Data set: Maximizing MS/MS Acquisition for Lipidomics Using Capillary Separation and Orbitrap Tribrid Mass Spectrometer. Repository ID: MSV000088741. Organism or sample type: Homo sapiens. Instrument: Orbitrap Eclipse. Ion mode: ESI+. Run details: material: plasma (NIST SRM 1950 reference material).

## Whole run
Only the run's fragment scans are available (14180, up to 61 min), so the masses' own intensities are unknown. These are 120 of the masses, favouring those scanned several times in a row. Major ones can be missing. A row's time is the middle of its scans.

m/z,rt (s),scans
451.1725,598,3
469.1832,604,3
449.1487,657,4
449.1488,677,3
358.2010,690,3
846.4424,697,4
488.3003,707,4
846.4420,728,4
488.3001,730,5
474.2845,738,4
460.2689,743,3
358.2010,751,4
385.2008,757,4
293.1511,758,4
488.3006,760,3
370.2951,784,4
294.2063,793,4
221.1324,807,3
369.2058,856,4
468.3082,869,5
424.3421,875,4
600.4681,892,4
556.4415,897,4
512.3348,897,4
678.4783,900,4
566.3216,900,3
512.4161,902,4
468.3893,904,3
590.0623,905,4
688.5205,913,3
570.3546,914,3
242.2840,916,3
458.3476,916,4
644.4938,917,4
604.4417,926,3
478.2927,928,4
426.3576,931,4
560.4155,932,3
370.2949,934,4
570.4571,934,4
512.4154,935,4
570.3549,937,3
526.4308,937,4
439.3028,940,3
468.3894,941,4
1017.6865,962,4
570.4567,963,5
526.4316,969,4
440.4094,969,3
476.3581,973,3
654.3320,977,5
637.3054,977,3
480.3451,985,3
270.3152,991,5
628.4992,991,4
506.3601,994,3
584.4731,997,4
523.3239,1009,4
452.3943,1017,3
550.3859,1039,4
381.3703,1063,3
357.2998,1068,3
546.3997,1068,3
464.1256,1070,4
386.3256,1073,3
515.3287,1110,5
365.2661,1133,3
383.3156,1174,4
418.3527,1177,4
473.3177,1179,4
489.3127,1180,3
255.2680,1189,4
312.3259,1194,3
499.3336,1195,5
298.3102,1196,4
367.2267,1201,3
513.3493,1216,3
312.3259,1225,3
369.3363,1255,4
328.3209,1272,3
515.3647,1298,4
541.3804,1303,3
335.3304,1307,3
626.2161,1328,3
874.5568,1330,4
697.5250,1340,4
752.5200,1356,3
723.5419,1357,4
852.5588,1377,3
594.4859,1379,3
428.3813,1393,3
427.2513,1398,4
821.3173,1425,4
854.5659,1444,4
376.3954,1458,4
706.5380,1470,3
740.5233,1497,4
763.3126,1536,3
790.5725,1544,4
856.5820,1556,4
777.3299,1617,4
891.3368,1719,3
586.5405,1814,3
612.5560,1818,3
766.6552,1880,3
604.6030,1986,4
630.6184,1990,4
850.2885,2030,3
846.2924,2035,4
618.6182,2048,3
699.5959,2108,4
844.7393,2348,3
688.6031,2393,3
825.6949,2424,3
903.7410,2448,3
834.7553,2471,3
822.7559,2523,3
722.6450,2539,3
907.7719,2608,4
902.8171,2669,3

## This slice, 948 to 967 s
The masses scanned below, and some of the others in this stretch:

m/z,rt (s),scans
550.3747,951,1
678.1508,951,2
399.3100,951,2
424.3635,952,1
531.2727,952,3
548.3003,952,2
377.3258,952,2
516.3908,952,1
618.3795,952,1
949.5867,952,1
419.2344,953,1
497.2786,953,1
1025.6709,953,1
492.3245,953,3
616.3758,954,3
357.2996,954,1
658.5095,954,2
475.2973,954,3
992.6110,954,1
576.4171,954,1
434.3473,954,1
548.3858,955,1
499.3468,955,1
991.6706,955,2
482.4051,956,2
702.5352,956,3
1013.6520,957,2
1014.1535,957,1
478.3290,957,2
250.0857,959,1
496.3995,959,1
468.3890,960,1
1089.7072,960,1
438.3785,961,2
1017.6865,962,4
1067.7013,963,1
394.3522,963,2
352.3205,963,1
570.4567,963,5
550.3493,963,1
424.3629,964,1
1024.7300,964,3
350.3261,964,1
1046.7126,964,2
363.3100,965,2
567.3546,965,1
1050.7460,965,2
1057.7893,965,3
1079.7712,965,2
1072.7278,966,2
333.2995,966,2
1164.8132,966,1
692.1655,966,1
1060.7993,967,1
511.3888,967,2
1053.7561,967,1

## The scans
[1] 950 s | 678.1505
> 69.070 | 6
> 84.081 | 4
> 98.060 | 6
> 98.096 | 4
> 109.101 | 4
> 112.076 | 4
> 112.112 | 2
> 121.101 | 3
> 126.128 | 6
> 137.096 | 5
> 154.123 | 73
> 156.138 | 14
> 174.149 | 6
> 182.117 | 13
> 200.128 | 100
Ranked ion formulas (unconfirmed): C26H32NO20+ 0.67. If C26H32NO20+: fragment formulas: 200.128 C10H18NO3+, 182.117 C10H16NO2+, 174.149 C9H20NO2+, 156.138 C9H18NO+, 154.123 C9H16NO+, 137.096 C9H13O+, 126.128 C8H16N+, 112.076 C6H10NO+, 98.096 C6H12N+, 98.060 C5H8NO+, 84.081 C5H10N+, 69.070 C5H9+.

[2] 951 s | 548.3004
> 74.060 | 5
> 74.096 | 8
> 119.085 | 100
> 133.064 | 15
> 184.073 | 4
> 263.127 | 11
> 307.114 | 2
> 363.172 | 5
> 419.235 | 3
Low-mass fragments fit 119.085 C9H11+, 74.096 C4H12N+.

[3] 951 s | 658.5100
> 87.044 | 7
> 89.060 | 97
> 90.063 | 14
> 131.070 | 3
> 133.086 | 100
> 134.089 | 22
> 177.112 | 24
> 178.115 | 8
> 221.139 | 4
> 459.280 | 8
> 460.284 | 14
C33H72NO11+; most likely C33H68O11 as [M+NH4]+. No structure assigned. Estimated probability 0.76. Class: Organooxygen compounds.
Ranked candidates for C33H68O11 [M+NH4]+:
  C13-Alcohol-10-ethoxylate, CCCCCCCCCCCCCOCCOCCOCCOCCOCCOCCOCCOCCOCCOCCO: 23%
  CCCCCCCCCCCC(C)OCCOCCOCCOCCOCCOCCOCCOCCOCCOCCO: 20%
  CC(C)CCCCCCCCCCOCCOCCOCCOCCOCCOCCOCCOCCOCCOCCO: 5%
  something else: 52%
Fragment ions:
  87.044: C4H7O2+
  89.060: C4H9O2+
  133.086: C6H13O3+
  177.112: C8H17O4+

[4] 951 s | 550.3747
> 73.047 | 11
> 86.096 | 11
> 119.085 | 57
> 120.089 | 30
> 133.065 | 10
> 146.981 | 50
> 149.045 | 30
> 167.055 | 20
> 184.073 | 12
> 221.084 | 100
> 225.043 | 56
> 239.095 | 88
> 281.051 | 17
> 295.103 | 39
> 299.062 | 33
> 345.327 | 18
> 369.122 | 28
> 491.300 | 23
Precursor loses C3H9N to 491.300. Low-mass fragments fit 119.085 C9H11+, 86.096 C5H12N+.

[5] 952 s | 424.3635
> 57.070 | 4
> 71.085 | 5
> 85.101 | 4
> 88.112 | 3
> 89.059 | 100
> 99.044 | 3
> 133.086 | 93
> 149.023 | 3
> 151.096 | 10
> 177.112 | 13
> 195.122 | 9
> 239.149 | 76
[M+NH4]+ of C22H46O6; probably Laureth-5, CCCCCCCCCCCCOCCOCCOCCOCCOCCO or a near isomer. Estimated probability 0.77.
Ranked candidates for C22H46O6 [M+NH4]+:
  Laureth-5, CCCCCCCCCCCCOCCOCCOCCOCCOCCO: 49%
  CCCCCCCCCCC(C)OCCOCCOCCOCCOCCO: 17%
  CCCCCCCCCC(CC)OCCOCCOCCOCCOCCO: 9%
  CCCCCCCC(CCCC)OCCOCCOCCOCCOCCO: 4%
  something else: 21%
Fragment ions:
  57.070: C4H9+
  71.085: C5H11+
  85.101: C6H13+
  151.096: C6H15O4+
  195.122: C8H19O5+
  239.149: C10H23O6+

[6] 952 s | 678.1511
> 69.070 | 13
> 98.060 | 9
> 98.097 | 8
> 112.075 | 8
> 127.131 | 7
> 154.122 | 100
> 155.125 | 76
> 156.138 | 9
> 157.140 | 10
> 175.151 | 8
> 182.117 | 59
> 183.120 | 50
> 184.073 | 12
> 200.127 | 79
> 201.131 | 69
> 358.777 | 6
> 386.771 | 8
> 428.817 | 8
Low-mass fragments fit 156.138 C9H18NO+, 154.122 C9H16NO+, 112.075 C6H10NO+, 98.097 C6H12N+, 98.060 C5H8NO+, 69.070 C5H9+.

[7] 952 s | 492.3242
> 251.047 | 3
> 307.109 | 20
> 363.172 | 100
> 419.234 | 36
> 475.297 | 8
C28H47NO4P+; most likely C28H43O4P as [M+NH4]+. No structure assigned. Estimated probability 0.76.
Ranked candidates for C28H43O4P [M+NH4]+:
  bis(2,4-ditert-butylphenyl) hydrogen phosphate, CC(C)(C)c1ccc(OP(=O)(O)Oc2ccc(C(C)(C)C)cc2C(C)(C)C)c(C(C)(C)C)c1: 46%
  bis(2,6-ditert-butylphenyl) hydrogen phosphate, CC(C)(C)c1cccc(C(C)(C)C)c1OP(=O)(O)Oc1c(C(C)(C)C)cccc1C(C)(C)C: 4%
  something else: 50%
Fragment ions:
  307.109: C16H20O4P+
  363.172: C20H28O4P+
  419.234: C24H36O4P+
  475.297: C28H44O4P+

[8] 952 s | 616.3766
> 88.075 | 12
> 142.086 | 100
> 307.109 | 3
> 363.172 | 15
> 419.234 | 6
Ranked ion formulas (unconfirmed): C35H55NO6P+ 0.73. If right, neutral C35H54NO6P, [M+H]+. If C35H55NO6P+: assigned product ions: 419.234 C24H36O4P+, 363.172 C20H28O4P+, 142.086 C7H12NO2+, 88.075 C4H10NO+.

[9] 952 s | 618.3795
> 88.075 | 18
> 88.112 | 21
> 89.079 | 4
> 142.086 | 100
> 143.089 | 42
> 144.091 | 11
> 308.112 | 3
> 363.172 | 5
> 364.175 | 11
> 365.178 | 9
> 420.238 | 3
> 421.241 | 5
Low-mass fragments fit 142.086 C7H12NO2+, 88.112 C5H14N+, 88.075 C4H10NO+.

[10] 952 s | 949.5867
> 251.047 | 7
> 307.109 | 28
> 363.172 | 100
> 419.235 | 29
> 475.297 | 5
Comes out with scan 7, and together they fit one molecule, C28H43O4P, as [M+NH4]+ there and [2M+H]+ here. The ion is then C56H87O8P2+.
Fragment ions:
  251.047: C12H12O4P+
  307.109: C16H20O4P+

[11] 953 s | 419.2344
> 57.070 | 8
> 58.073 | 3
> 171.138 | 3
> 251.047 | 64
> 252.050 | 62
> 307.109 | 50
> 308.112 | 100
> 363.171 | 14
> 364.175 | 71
Ion formula probably C24H36O4P+. May be an in-source fragment. Some main peaks are unassigned, so the spectrum may be mixed.

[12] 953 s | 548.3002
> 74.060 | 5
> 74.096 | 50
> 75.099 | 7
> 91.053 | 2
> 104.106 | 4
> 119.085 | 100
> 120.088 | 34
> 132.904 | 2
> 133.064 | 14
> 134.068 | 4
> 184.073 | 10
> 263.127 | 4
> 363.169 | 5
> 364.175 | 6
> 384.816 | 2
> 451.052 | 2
Low-mass fragments fit 119.085 C9H11+, 74.096 C4H12N+.

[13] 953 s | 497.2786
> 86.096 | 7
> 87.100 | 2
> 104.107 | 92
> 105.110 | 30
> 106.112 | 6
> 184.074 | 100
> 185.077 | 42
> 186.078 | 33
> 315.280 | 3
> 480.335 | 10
Comes out with scan 7, and together they fit one molecule, C28H43O4P, as [M+NH4]+ there and [M+Na]+ here. Without that clue: Low-mass fragments fit 104.107 C5H14NO+, 86.096 C5H12N+.

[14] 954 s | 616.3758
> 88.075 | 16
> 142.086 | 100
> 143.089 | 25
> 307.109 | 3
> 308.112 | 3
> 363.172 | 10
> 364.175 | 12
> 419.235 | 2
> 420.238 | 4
Low-mass fragments fit 142.086 C7H12NO2+, 88.075 C4H10NO+.

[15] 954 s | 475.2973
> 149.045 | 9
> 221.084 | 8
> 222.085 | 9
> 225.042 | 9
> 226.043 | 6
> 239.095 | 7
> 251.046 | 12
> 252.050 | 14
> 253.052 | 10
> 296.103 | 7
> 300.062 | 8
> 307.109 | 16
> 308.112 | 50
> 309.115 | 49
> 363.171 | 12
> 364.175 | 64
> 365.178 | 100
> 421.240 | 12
The ion is C28H44O4P+. A better scan would help confirm this. Some main peaks are unassigned, so the spectrum may be mixed.

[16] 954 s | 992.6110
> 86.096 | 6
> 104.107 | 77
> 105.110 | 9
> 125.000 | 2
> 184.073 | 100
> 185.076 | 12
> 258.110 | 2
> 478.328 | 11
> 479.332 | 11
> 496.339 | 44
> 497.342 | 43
Low-mass fragments fit 104.107 C5H14NO+, 86.096 C5H12N+.

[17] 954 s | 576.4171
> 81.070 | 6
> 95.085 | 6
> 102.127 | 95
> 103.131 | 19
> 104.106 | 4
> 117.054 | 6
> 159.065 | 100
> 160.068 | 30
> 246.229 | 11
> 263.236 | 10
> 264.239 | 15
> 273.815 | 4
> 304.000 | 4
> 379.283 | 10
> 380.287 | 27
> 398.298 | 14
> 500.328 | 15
Low-mass fragments fit 117.054 C5H9O3+, 102.127 C6H16N+, 95.085 C7H11+, 81.070 C6H9+.

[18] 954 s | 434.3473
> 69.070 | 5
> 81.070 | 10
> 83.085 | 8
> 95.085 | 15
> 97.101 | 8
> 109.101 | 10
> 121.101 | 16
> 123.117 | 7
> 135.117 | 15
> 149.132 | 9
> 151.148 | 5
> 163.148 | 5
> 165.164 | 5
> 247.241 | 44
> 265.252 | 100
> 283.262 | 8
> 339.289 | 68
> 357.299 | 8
C23H48NO6+; most likely C23H44O6 as [M+NH4]+. No structure assigned. Some main peaks are unassigned, so the spectrum may be mixed.

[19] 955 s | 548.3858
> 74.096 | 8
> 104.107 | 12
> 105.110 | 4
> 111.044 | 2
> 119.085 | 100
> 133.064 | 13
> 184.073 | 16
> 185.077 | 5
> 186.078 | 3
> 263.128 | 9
Low-mass fragments fit 119.085 C9H11+, 104.107 C5H14NO+, 74.096 C4H12N+.

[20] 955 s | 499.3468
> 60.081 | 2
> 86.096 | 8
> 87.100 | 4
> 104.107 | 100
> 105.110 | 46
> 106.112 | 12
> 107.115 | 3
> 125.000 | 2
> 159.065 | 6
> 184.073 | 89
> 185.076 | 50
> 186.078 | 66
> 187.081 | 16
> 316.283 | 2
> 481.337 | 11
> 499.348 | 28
Low-mass fragments fit 159.065 C7H11O4+, 104.107 C5H14NO+, 86.096 C5H12N+.

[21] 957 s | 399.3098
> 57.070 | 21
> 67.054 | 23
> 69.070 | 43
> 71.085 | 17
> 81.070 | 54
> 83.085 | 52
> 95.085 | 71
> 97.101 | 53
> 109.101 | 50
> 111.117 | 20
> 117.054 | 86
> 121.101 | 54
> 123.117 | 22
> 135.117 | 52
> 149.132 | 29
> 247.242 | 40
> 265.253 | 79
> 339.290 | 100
Comes out with scan 18, and the two masses fit one molecule, C23H44O6, as [M+NH4]+ there and [M+H-H2O]+ here. That would make the ion C23H43O5+.
Fragment ions:
  57.070: C4H9+
  67.054: C5H7+
  69.070: C5H9+
  71.085: C5H11+
  81.070: C6H9+
  83.085: C6H11+
  95.085: C7H11+
  97.101: C7H13+
  109.101: C8H13+
  111.117: C8H15+
  117.054: C5H9O3+
  121.101: C9H13+
  123.117: C9H15+
  135.117: C10H15+
  149.132: C11H17+
  247.242: C18H31+
  265.253: C18H33O+
  339.290: C21H39O3+

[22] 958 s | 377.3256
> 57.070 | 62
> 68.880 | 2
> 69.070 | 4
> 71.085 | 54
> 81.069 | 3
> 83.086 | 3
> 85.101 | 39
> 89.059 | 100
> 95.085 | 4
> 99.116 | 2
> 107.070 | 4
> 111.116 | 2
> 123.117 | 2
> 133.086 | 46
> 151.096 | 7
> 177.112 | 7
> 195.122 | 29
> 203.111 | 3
Tentatively 2-[2-[2-(2-tridecoxyethoxy)ethoxy]ethoxy]ethanol, CCCCCCCCCCCCCOCCOCCOCCOCCO or a related isomer (C21H44O5, [M+H]+). Estimated probability 0.58.
Fragment ions:
  57.070: C4H9+
  69.070: C5H9+
  71.085: C5H11+
  85.101: C6H13+
  107.070: C4H11O3+
  151.096: C6H15O4+
  195.122: C8H19O5+

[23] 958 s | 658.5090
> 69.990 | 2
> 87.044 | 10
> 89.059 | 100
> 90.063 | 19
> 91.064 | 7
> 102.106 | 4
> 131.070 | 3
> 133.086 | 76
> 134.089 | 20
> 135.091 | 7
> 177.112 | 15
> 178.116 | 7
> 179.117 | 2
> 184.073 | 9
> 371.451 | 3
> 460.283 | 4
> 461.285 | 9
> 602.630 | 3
C33H72NO11+; most likely C33H68O11 as [M+NH4]+. No structure assigned. Estimated probability 0.73. Class: Organooxygen compounds.
Ranked candidates for C33H68O11 [M+NH4]+:
  CCCCCCCCCCCC(C)OCCOCCOCCOCCOCCOCCOCCOCCOCCOCCO: 21%
  C13-Alcohol-10-ethoxylate, CCCCCCCCCCCCCOCCOCCOCCOCCOCCOCCOCCOCCOCCOCCO: 17%
  something else: 62%
Fragment ions:
  87.044: C4H7O2+
  89.059: C4H9O2+
  133.086: C6H13O3+
  177.112: C8H17O4+

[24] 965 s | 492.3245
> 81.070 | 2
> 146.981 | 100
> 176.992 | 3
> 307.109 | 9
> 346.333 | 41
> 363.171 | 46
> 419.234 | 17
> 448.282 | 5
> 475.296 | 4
Ion formula probably C28H47NO4P+. Another ion of the same compound would help confirm this.

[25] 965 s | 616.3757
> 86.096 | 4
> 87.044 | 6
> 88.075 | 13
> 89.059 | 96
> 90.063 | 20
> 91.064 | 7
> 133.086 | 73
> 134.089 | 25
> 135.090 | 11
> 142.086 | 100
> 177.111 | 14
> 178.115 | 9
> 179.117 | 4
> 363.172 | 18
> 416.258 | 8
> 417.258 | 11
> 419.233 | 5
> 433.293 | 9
Low-mass fragments fit 142.086 C7H12NO2+, 133.086 C6H13O3+, 89.059 C4H9O2+, 88.075 C4H10NO+, 87.044 C4H7O2+.

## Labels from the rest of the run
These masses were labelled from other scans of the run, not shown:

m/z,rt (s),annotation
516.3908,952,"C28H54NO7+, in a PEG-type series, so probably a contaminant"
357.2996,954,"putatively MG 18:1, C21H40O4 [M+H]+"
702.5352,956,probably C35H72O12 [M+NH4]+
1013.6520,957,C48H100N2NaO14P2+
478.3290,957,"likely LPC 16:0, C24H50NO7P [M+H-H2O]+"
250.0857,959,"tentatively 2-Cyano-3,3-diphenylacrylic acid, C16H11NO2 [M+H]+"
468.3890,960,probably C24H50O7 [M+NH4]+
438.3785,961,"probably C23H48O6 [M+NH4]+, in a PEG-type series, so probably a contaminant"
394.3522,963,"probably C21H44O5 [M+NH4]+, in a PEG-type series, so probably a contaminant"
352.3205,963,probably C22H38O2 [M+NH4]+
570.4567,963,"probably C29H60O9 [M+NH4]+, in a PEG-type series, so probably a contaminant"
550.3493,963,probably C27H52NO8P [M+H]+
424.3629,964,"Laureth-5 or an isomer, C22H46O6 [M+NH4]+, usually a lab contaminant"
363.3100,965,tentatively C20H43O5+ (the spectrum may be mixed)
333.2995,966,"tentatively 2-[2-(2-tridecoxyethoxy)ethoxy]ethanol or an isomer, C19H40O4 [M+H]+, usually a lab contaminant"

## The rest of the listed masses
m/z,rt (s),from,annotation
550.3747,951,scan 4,no label
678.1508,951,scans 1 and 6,no label
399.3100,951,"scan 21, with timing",probably [M+H-H2O]+ of the molecule that gives 434.3473 (C23H44O6)
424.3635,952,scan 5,"likely Laureth-5 or an isomer, C22H46O6 [M+NH4]+, usually a lab contaminant"
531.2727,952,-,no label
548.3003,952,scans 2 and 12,no label
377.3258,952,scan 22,"tentatively 2-[2-[2-(2-tridecoxyethoxy)ethoxy]ethoxy]ethanol or an isomer, C21H44O5 [M+H]+, usually a lab contaminant"
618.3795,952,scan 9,no label
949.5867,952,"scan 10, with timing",probably [2M+H]+ of the molecule that gives 492.3245 (C28H43O4P)
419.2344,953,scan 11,tentatively C24H36O4P+ (the spectrum may be mixed)
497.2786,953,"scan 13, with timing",probably [M+Na]+ of the molecule that gives 492.3245 (C28H43O4P)
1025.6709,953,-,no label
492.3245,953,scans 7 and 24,probably C28H43O4P [M+NH4]+
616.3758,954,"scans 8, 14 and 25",no label
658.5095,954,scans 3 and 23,probably C33H68O11 [M+NH4]+
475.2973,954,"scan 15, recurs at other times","probably C28H44O4P+ (the spectrum may be mixed) (perhaps background, or a peak's tail)"
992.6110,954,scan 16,no label
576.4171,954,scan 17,no label
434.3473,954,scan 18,probably C23H44O6 [M+NH4]+ (the spectrum may be mixed)
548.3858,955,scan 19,no label
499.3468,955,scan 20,no label
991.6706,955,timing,probably [2M+H]+ of the molecule that gives 478.3290 (likely LPC 16:0)
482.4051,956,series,"likely a PEG-type polymer or detergent, in a series with steps of C2H4O"
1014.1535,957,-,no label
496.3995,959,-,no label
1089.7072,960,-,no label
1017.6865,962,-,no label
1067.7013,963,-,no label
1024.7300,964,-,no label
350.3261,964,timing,"probably [M+NH4]+ of the molecule that gives 333.2995 (tentatively 2-[2-(2-tridecoxyethoxy)ethoxy]ethanol or an isomer), usually a lab contaminant"
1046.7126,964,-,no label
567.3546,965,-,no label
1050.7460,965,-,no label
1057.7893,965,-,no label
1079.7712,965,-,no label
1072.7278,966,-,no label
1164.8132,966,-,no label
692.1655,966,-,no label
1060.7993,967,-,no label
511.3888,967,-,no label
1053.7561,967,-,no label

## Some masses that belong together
- At 953 s, 3 masses probably come from one molecule, C28H43O4P: 492.3245 [M+NH4]+, 497.2786 [M+Na]+ and 949.5867 [2M+H]+.
- At 954 s, 2 masses probably come from one molecule, C23H44O6: 434.3473 [M+NH4]+ and 399.3100 [M+H-H2O]+.
- At 957 s, 2 masses probably come from one molecule, likely LPC 16:0 (C24H50NO7P): 478.3290 [M+H-H2O]+ and 991.6706 [2M+H]+.
- At 966 s, 2 masses probably come from one molecule, tentatively 2-[2-(2-tridecoxyethoxy)ethoxy]ethanol or an isomer (C19H40O4), usually a lab contaminant: 333.2995 [M+H]+ and 350.3261 [M+NH4]+.